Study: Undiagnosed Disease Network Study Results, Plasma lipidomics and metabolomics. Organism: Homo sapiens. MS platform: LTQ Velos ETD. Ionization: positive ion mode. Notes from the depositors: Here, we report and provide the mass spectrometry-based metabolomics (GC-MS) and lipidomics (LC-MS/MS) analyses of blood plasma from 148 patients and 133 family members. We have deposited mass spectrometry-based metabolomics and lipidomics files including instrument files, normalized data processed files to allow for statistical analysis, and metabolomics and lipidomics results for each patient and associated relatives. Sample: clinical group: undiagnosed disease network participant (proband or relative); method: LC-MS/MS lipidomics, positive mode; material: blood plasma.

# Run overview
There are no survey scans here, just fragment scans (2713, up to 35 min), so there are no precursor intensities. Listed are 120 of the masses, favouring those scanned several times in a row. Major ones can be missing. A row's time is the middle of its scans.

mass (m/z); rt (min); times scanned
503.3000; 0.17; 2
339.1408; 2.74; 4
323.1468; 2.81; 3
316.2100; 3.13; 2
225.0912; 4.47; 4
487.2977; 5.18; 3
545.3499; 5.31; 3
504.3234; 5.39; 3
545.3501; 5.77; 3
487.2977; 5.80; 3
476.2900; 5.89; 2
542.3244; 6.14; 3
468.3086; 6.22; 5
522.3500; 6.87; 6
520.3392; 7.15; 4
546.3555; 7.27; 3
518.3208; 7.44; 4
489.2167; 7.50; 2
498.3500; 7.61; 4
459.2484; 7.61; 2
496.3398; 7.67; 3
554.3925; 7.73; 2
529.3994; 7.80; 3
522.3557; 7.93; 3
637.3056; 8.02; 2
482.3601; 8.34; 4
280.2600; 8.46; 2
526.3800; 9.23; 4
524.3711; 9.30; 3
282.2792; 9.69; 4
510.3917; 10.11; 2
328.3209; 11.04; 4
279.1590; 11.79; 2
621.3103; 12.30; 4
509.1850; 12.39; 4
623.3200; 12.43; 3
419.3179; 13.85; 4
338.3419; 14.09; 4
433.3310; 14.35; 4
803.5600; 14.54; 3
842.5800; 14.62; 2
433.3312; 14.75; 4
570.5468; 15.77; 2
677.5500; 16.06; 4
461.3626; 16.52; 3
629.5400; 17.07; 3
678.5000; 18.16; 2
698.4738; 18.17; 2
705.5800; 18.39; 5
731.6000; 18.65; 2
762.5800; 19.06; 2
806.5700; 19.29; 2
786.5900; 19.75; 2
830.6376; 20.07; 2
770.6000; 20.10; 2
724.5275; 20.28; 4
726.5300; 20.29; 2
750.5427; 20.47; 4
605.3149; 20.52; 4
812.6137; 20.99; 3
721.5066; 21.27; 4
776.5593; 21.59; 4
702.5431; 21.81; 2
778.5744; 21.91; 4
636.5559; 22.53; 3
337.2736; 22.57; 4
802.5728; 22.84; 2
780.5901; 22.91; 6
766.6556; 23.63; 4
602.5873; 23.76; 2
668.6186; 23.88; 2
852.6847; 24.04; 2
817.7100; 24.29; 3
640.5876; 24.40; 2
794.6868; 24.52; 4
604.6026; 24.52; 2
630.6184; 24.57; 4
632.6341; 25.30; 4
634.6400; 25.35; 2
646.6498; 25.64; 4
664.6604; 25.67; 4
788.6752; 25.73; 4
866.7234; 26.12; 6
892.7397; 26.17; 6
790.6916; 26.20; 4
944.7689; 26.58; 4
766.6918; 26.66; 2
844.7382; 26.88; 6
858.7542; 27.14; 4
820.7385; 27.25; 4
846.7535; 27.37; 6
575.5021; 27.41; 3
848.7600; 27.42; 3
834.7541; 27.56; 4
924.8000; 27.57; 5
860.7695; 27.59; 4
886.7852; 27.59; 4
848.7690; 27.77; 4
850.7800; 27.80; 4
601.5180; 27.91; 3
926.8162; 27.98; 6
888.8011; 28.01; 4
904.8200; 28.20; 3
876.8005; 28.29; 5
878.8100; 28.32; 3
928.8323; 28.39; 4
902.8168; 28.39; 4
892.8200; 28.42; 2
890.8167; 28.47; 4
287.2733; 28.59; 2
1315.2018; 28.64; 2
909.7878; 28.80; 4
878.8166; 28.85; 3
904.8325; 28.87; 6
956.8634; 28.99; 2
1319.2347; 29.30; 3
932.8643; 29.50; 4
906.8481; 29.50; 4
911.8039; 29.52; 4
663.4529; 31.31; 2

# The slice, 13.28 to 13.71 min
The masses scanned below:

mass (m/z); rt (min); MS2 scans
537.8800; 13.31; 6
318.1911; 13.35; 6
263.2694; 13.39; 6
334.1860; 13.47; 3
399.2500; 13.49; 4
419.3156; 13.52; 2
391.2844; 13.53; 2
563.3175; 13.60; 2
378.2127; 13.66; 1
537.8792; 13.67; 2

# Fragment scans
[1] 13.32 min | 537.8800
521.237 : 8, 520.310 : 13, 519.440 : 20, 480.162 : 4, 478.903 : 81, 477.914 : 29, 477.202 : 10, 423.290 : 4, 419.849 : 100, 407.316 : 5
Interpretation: Reads as inorganic or metal-containing ion. A better scan would help confirm this.

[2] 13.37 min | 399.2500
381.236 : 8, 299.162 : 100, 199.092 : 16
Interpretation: Tentatively Tri(butoxyethyl)phosphate, CCCCOCCOP(=O)(OCCOCCCC)OCCOCCCC (C18H39O7P, [M+H]+).
Possible structures for C18H39O7P [M+H]+ (probability):
  Tri(butoxyethyl)phosphate, CCCCOCCOP(=O)(OCCOCCCC)OCCOCCCC: 0.55
  other: 0.45
Peaks:
  m/z 299.162 C12H28O6P+

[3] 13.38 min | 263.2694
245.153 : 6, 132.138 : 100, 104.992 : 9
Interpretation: Best ion formula, uncertain: C14H35N2O2+.
Peaks:
  m/z 132.138 C7H18NO+

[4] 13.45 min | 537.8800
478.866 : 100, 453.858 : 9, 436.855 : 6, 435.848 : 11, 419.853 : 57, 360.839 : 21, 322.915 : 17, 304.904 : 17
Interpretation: Reads as inorganic or metal-containing ion.

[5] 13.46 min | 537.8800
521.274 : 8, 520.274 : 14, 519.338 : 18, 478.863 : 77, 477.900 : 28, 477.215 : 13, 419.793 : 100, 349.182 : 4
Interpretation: Reads as inorganic or metal-containing ion. A better scan would help confirm this.

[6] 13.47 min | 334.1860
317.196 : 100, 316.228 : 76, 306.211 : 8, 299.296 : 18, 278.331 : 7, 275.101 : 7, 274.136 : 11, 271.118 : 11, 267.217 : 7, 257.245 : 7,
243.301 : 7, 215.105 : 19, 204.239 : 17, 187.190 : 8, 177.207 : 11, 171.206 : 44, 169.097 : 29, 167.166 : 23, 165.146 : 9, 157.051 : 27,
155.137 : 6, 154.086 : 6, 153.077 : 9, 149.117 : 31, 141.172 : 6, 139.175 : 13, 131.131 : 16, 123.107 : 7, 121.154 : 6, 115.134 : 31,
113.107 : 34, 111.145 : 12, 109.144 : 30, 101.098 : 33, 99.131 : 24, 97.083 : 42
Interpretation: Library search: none. No confident formula. Fragments with one fitting formula: 154.086 C8H12NO2+, 153.077 C6H9N4O+, 149.117 C7H17O3+, 113.107 C6H13N2+.

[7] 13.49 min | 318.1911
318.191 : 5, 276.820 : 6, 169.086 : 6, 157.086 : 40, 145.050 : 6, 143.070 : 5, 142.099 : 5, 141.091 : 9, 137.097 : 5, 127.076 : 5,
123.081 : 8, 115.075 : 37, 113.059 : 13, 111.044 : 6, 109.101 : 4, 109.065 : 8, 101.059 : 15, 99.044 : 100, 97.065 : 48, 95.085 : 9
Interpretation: Likely formula C15H24O6 ([M+NH4]+, ion C15H28NO6+).
Possible structures for C15H24O6 [M+NH4]+ (probability):
  CC=COC1C(C2COC(C)(C)O2)OC2OC(C)(C)OC21: 0.11
  other: 0.89
Peaks:
  m/z 95.085 C7H11+
  m/z 97.065 C6H9O+
  m/z 99.044 C5H7O2+
  m/z 101.059 C5H9O2+
  m/z 109.065 C7H9O+
  m/z 109.101 C8H13+
  m/z 111.044 C6H7O2+
  m/z 113.059 C6H9O2+
  m/z 115.075 C6H11O2+
  m/z 123.081 C8H11O+
  m/z 127.076 C7H11O2+
  m/z 141.091 C8H13O2+
  m/z 143.070 C7H11O3+
  m/z 145.050 C6H9O4+
  m/z 157.086 C8H13O3+
  m/z 169.086 C9H13O3+
  m/z 318.191 precursor

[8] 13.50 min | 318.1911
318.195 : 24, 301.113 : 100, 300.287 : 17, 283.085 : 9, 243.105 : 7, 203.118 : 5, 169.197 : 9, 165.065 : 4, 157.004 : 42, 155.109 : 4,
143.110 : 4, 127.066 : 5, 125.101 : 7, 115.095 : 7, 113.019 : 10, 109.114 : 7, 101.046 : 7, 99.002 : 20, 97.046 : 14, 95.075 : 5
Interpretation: Ion formula C15H28NO6+; adduct and structure open. A better scan would help confirm this. Some main peaks are unassigned, so the spectrum may be mixed.

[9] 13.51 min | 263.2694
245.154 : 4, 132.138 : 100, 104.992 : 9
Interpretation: Best ion formula, uncertain: C14H35N2O2+.
Peaks:
  m/z 132.138 C7H18NO+

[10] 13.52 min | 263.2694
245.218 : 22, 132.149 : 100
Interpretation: Best ion formula, uncertain: C14H35N2O2+. A better scan would help confirm this. Some main peaks are unassigned, so the spectrum may be mixed.

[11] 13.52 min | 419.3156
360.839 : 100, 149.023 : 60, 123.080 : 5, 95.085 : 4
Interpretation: Likely formula C26H42O4 ([M+H]+, ion C26H43O4+).

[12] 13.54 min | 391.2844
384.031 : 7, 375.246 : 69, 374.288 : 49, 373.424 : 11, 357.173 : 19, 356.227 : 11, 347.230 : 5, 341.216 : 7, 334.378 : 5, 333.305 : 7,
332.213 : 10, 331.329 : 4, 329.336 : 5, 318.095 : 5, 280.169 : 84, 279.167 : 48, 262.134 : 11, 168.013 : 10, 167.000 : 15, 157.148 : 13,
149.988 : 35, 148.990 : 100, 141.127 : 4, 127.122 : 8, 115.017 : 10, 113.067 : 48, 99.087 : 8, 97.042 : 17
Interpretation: Best ion formula, uncertain: C24H39O4+. A better scan would help confirm this. Some main peaks are unassigned, so the spectrum may be mixed.

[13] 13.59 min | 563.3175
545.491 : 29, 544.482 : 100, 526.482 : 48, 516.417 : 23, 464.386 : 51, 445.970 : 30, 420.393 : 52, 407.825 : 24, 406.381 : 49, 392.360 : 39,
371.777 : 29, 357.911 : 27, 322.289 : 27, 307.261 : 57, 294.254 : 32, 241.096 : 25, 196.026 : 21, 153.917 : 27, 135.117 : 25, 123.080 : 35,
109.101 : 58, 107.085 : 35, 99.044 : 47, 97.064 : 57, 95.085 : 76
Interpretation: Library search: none. No confident formula. Fragments with one fitting formula: 135.117 C10H15+, 109.101 C8H13+, 107.085 C8H11+, 99.044 C5H7O2+, 95.085 C7H11+.

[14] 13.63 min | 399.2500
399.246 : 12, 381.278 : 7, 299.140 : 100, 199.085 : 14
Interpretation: Ion formula C18H40O7P+; adduct and structure open. A better scan would help confirm this. Some main peaks are unassigned, so the spectrum may be mixed.

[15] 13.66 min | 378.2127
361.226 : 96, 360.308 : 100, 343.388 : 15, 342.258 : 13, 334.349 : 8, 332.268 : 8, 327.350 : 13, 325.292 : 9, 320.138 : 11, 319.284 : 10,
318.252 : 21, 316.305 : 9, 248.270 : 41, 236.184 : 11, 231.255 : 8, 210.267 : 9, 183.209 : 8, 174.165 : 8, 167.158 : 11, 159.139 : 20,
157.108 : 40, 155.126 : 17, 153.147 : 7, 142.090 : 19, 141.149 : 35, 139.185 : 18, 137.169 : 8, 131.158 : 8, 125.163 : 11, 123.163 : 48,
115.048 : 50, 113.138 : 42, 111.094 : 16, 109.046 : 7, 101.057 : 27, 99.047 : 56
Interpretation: Best ion formula, uncertain: C17H32NO8+. A better scan would help confirm this.

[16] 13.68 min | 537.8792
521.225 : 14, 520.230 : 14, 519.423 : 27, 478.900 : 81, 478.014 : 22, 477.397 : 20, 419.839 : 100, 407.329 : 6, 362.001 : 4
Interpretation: Reads as inorganic or metal-containing ion. A better scan would help confirm this.

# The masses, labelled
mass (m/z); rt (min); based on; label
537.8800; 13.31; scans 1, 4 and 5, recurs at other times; probably an inorganic or metal-containing ion (perhaps background, or a peak's tail)
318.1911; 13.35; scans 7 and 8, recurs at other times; probably C15H24O6 [M+NH4]+ (perhaps background, or a peak's tail)
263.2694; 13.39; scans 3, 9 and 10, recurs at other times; tentatively C14H35N2O2+ (perhaps background, or a peak's tail)
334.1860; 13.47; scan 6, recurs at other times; unassigned (perhaps background, or a peak's tail)
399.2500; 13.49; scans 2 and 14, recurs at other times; tentatively Tri(butoxyethyl)phosphate, C18H39O7P [M+H]+, usually a lab contaminant (perhaps background, or a peak's tail)
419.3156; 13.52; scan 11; probably C26H42O4 [M+H]+
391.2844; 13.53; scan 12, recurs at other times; tentatively C24H39O4+ (the spectrum may be mixed) (perhaps background, or a peak's tail)
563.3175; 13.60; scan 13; unassigned
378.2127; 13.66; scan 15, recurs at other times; tentatively C17H32NO8+ (perhaps background, or a peak's tail)
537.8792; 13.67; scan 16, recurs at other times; probably an inorganic or metal-containing ion (perhaps background, or a peak's tail)